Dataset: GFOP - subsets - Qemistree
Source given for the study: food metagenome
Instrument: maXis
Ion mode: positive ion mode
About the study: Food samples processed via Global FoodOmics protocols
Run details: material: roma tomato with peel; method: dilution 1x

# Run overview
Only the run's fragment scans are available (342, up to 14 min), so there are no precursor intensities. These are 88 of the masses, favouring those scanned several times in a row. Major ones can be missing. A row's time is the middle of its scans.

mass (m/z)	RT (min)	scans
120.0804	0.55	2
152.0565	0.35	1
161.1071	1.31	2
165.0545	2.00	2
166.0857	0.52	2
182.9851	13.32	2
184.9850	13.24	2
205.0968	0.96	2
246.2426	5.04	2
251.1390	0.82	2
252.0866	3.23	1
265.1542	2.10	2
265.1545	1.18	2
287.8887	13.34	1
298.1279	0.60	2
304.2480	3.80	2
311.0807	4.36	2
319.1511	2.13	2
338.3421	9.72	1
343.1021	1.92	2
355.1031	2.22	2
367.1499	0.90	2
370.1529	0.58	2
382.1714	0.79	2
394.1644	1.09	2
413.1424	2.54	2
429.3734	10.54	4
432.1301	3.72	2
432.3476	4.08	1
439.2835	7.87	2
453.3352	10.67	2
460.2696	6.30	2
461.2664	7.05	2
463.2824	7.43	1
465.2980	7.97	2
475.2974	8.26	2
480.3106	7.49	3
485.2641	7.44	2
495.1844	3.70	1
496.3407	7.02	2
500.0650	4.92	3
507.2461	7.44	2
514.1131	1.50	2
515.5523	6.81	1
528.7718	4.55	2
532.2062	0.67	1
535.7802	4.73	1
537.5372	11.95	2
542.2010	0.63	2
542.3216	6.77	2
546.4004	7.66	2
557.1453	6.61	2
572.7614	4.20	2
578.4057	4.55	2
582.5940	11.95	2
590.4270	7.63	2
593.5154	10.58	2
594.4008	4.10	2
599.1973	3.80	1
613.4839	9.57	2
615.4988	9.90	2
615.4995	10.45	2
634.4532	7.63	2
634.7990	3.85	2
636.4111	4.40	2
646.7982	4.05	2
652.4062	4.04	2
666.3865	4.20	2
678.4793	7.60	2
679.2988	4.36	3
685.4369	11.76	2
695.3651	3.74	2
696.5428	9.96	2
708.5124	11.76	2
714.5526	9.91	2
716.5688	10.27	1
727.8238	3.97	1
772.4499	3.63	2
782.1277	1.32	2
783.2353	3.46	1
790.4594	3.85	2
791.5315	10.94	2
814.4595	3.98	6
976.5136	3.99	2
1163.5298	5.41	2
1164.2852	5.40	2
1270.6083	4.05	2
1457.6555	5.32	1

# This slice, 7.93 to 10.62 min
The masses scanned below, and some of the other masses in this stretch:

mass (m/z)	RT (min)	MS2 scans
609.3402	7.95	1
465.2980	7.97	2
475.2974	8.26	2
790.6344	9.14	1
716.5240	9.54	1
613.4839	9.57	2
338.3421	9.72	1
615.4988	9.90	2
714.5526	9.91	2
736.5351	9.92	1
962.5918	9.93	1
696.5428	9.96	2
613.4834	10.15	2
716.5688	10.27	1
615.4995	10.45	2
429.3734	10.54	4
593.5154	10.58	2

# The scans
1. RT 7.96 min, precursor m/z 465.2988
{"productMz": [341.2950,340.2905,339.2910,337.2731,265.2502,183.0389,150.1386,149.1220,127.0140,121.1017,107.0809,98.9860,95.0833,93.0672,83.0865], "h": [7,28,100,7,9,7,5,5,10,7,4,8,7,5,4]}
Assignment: Likely formula C23H45O7P ([M+H]+, ion C23H46O7P+). Class: Glycerophospholipids.
Assigned peaks:
  339.2910: C21H39O3+
  337.2731: C21H37O3+
  265.2502: C18H33O+
  127.0140: C2H8O4P+
  121.1017: C9H13+
  83.0865: C6H11+
Chance of each structure for C23H45O7P [M+H]+:
  CCCCCCCCC=CCCCCCCCC(=O)OCC(O)COP(=O)(O)OCC: 0.48
  CCCCCCCCC=CCCCCCCCC(=O)OCC(O)COP(=O)(OC)OC: 0.19
  something else: 0.33

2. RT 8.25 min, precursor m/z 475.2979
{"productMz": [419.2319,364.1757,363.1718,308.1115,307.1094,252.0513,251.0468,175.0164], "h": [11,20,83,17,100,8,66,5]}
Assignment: Likely formula C28H43O4P ([M+H]+, ion C28H44O4P+).
Assigned peaks:
  419.2319: C24H36O4P+ (C4H8 lost)
  363.1718: C20H28O4P+
  307.1094: C16H20O4P+
  251.0468: C12H12O4P+

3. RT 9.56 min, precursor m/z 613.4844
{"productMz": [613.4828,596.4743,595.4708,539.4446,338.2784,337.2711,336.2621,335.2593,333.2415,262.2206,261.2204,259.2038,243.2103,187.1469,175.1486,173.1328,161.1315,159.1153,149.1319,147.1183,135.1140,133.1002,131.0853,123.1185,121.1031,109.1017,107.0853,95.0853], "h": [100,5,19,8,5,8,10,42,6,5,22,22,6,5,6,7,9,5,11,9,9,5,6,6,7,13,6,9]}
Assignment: Likely formula C39H64O5 ([M+H]+, ion C39H65O5+).
Assigned peaks:
  613.4828: precursor
  595.4708: C39H63O4+ (H2O lost)
  539.4446: C36H59O3+ (C3H6O2 lost)
  337.2711: C21H37O3+
  335.2593: C21H35O3+
  333.2415: C21H33O3+
  261.2204: C18H29O+
  259.2038: C18H27O+
  243.2103: C18H27+
  187.1469: C14H19+
  175.1486: C13H19+
  173.1328: C13H17+
  161.1315: C12H17+
  149.1319: C11H17+
  133.1002: C10H13+
  131.0853: C10H11+
  109.1017: C8H13+
  107.0853: C8H11+
  95.0853: C7H11+

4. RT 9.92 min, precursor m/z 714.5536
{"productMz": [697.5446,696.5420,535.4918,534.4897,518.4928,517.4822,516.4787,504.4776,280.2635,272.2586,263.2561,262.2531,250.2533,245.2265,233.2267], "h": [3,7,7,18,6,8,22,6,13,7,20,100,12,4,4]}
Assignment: Tentatively the lipid HexCer 34:2;O3 (C40H75NO9, [M+H]+).
Assigned peaks:
  696.5420: C40H74NO8+ (H2O lost)
  534.4897: C34H64NO3+
  518.4928: C34H64NO2+
  516.4787: C34H62NO2+
  504.4776: C33H62NO2+
  280.2635: C18H34NO+
  272.2586: C16H34NO2+
  262.2531: C18H32N+
  250.2533: C17H32N+
  245.2265: C18H29+

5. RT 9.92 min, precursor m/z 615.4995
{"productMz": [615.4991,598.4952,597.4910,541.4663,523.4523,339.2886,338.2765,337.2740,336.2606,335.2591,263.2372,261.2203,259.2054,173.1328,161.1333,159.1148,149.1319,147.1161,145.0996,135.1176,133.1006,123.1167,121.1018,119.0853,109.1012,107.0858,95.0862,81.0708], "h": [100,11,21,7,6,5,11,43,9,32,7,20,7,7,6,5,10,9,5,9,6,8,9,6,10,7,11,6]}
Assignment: Best ion formula, uncertain: C39H67O5+.
Assigned peaks:
  615.4991: precursor
  598.4952: C39H66O4+•
  597.4910: C39H65O4+ (H2O lost)
  523.4523: C36H59O2+ (C3H8O3 lost)
  339.2886: C21H39O3+
  337.2740: C21H37O3+
  335.2591: C21H35O3+
  263.2372: C18H31O+
  261.2203: C18H29O+
  259.2054: C18H27O+
  173.1328: C13H17+
  161.1333: C12H17+
  149.1319: C11H17+
  147.1161: C11H15+
  135.1176: C10H15+
  133.1006: C10H13+
  123.1167: C9H15+
  121.1018: C9H13+
  119.0853: C9H11+
  109.1012: C8H13+
  107.0858: C8H11+
  95.0862: C7H11+
  81.0708: C6H9+

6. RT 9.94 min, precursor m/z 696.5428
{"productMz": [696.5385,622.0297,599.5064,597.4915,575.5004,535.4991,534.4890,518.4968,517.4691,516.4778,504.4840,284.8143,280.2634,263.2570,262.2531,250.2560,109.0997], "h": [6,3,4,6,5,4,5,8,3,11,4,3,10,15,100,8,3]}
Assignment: Appears at about the same time as scan 4, and the two masses fit one molecule, C40H75NO9, as [M+H]+ there and [M+H-H2O]+ here. That would make the ion C40H74NO8+.
Assigned peaks:
  696.5385: precursor
  599.5064: C39H67O4+
  597.4915: C39H65O4+
  575.5004: C37H67O4+
  534.4890: C34H64NO3+
  516.4778: C34H62NO2+
  280.2634: C18H34NO+
  262.2531: C18H32N+

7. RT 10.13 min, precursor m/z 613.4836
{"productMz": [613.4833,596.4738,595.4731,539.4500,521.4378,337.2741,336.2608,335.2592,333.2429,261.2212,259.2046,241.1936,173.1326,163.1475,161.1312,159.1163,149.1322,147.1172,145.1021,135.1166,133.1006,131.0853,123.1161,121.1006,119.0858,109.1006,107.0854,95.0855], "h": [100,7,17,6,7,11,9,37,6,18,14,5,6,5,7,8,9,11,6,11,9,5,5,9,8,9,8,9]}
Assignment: The ion is C39H65O5+. Class: Glycerolipids.
Assigned peaks:
  613.4833: precursor
  595.4731: C39H63O4+ (H2O lost)
  521.4378: C36H57O2+ (C3H8O3 lost)
  337.2741: C21H37O3+
  335.2592: C21H35O3+
  333.2429: C21H33O3+
  261.2212: C18H29O+
  259.2046: C18H27O+
  241.1936: C18H25+
  173.1326: C13H17+
  163.1475: C12H19+
  161.1312: C12H17+
  159.1163: C12H15+
  149.1322: C11H17+
  147.1172: C11H15+
  145.1021: C11H13+
  135.1166: C10H15+
  133.1006: C10H13+
  131.0853: C10H11+
  123.1161: C9H15+
  121.1006: C9H13+
  119.0858: C9H11+
  109.1006: C8H13+
  107.0854: C8H11+
  95.0855: C7H11+

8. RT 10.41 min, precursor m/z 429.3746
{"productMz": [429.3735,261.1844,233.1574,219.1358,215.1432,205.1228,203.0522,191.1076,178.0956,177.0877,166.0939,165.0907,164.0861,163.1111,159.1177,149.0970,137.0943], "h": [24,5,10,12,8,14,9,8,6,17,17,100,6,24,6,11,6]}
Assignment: The ion is C29H49O2+.
Assigned peaks:
  429.3735: precursor
  261.1844: C17H25O2+
  215.1432: C15H19O+
  205.1228: C13H17O2+
  191.1076: C12H15O2+
  165.0907: C10H13O2+
  163.1111: C11H15O+
  159.1177: C12H15+
  149.0970: C10H13O+
Chance of each structure for C29H48O2 [M+H]+:
  Cc1c(C)c2c(c(C)c1O)CCC(C)(C=CCC(C)CCCC(C)CCCC(C)C)O2: 0.26
  something else: 0.74

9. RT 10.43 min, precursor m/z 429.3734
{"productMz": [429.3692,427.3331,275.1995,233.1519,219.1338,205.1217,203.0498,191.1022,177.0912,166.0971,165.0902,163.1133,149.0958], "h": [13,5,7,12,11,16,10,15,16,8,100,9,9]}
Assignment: The ion is C29H49O2+. Class: Prenol lipids.
Assigned peaks:
  429.3692: precursor
  275.1995: C18H27O2+
  233.1519: C15H21O2+
  205.1217: C13H17O2+
  177.0912: C11H13O2+
  165.0902: C10H13O2+
  149.0958: C10H13O+
Chance of each structure for C29H48O2 [M+H]+:
  Cc1c(C)c2c(c(C)c1O)CCC(C)(C=CCC(C)CCCC(C)CCCC(C)C)O2: 0.26
  something else: 0.74

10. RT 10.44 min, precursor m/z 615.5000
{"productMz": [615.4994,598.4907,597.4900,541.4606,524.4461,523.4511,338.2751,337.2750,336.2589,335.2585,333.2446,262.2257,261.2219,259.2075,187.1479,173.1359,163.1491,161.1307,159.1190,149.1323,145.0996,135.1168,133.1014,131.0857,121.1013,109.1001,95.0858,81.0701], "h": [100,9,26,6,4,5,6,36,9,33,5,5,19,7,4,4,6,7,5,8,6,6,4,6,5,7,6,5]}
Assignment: Best ion formula, uncertain: C39H67O5+.
Assigned peaks:
  615.4994: precursor
  597.4900: C39H65O4+ (H2O lost)
  541.4606: C36H61O3+ (C3H6O2 lost)
  523.4511: C36H59O2+ (C3H8O3 lost)
  337.2750: C21H37O3+
  335.2585: C21H35O3+
  261.2219: C18H29O+
  187.1479: C14H19+
  163.1491: C12H19+
  149.1323: C11H17+
  135.1168: C10H15+
  133.1014: C10H13+
  131.0857: C10H11+
  121.1013: C9H13+
  109.1001: C8H13+
  95.0858: C7H11+
  81.0701: C6H9+

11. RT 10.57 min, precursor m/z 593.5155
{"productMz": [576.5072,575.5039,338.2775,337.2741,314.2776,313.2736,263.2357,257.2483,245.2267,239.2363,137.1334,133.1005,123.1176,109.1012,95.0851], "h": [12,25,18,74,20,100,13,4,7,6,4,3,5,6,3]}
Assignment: Likely formula C37H68O5 ([M+H]+, ion C37H69O5+). Class: Glycerolipids.
Assigned peaks:
  575.5039: C37H67O4+ (H2O lost)
  337.2741: C21H37O3+
  313.2736: C19H37O3+
  263.2357: C18H31O+
  257.2483: C16H33O2+
  245.2267: C18H29+
  239.2363: C16H31O+
  123.1176: C9H15+
  109.1012: C8H13+

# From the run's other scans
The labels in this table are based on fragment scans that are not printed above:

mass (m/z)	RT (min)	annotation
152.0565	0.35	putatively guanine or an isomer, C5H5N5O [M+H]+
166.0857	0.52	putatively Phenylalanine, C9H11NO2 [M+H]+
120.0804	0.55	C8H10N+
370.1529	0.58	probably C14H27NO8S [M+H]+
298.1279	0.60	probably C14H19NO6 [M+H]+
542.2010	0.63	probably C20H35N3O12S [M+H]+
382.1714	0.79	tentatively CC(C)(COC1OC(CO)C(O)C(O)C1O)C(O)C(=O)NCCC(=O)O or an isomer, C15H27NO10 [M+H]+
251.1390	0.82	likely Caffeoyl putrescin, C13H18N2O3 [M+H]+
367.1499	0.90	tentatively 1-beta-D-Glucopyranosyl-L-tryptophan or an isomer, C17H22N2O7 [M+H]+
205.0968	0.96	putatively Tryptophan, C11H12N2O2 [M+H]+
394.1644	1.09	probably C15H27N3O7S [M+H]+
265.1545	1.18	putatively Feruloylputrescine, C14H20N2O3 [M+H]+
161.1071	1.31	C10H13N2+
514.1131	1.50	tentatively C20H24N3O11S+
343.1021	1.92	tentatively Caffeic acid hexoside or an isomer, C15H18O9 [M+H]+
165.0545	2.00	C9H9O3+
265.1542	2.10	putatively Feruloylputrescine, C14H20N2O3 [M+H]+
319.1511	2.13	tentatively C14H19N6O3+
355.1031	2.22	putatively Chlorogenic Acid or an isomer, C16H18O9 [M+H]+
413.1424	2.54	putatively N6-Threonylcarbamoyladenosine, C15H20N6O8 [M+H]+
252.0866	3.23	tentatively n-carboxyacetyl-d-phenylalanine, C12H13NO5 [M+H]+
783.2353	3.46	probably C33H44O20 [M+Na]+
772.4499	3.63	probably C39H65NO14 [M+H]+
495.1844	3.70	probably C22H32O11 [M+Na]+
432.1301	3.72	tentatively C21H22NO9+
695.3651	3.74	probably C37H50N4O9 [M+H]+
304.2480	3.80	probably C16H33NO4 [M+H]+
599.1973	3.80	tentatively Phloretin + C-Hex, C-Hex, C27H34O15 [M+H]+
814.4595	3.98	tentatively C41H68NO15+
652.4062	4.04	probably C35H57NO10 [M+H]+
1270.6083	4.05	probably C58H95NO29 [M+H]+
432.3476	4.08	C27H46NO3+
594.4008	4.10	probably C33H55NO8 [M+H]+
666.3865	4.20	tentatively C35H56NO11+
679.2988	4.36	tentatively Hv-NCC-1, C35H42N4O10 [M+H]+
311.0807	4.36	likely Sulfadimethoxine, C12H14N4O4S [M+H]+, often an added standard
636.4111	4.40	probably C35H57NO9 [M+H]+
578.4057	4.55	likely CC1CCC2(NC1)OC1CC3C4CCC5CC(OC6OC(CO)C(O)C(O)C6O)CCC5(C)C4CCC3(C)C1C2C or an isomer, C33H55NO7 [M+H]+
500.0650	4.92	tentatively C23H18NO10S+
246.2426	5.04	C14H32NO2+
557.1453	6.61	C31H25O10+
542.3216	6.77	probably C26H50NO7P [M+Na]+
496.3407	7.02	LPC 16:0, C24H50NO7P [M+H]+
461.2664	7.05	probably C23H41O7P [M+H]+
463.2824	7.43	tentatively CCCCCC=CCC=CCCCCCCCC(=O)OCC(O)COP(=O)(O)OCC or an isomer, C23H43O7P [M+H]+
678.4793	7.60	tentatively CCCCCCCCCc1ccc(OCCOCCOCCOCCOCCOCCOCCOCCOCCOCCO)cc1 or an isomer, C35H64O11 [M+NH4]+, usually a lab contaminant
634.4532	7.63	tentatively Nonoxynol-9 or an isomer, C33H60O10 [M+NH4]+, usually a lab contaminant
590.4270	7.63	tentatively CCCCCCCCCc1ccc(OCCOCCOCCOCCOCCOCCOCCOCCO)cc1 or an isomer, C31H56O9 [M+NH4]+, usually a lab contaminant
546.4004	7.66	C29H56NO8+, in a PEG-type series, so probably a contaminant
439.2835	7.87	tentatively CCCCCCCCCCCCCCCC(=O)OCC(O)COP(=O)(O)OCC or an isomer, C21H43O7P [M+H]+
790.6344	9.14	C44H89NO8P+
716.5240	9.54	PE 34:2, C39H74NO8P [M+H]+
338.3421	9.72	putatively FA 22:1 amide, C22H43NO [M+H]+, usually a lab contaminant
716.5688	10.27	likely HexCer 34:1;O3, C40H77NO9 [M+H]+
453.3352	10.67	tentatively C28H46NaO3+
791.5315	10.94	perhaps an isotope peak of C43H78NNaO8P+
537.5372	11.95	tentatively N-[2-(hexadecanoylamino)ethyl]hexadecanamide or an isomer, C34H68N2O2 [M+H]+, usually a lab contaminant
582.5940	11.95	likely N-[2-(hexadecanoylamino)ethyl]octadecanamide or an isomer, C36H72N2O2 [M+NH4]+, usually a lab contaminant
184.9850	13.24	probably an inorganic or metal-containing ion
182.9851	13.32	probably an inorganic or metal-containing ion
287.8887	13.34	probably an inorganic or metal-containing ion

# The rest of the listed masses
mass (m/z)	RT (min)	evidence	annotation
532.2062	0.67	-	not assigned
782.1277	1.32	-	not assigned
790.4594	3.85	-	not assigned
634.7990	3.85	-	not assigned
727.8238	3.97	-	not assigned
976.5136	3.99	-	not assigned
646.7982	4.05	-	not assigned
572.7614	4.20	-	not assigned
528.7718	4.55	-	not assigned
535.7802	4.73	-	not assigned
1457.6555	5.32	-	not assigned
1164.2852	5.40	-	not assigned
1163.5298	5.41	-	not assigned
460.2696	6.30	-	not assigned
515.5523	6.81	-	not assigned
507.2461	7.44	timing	probably [M+2Na-H]+ of the molecule that gives 463.2824 (tentatively CCCCCC=CCC=CCCCCCCCC(=O)OCC(O)COP(=O)(O)OCC or an isomer)
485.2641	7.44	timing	probably [M+Na]+ of the molecule that gives 463.2824 (tentatively CCCCCC=CCC=CCCCCCCCC(=O)OCC(O)COP(=O)(O)OCC or an isomer)
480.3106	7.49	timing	probably [M+NH4]+ of the molecule that gives 463.2824 (tentatively CCCCCC=CCC=CCCCCCCCC(=O)OCC(O)COP(=O)(O)OCC or an isomer)
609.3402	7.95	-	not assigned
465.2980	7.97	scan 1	probably C23H45O7P [M+H]+
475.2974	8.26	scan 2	probably C28H43O4P [M+H]+
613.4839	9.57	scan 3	probably C39H64O5 [M+H]+
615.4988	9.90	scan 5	tentatively C39H67O5+
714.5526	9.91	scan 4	tentatively HexCer 34:2;O3, C40H75NO9 [M+H]+
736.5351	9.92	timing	probably [M+Na]+ of the molecule that gives 714.5526 (tentatively HexCer 34:2;O3)
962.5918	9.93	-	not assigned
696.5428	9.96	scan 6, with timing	probably [M+H-H2O]+ of the molecule that gives 714.5526 (tentatively HexCer 34:2;O3)
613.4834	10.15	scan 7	C39H65O5+
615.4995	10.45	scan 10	tentatively C39H67O5+
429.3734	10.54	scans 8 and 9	C29H49O2+
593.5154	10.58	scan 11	probably C37H68O5 [M+H]+
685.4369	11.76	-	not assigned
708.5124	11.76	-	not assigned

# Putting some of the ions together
- At 7.43 min, 4 masses probably come from one molecule, tentatively CCCCCC=CCC=CCCCCCCCC(=O)OCC(O)COP(=O)(O)OCC or an isomer (C23H43O7P): 463.2824 [M+H]+, 485.2641 [M+Na]+, 480.3106 [M+NH4]+ and 507.2461 [M+2Na-H]+.
- At 9.91 min, 3 masses probably come from one molecule, tentatively HexCer 34:2;O3 (C40H75NO9): 714.5526 [M+H]+, 736.5351 [M+Na]+ and 696.5428 [M+H-H2O]+.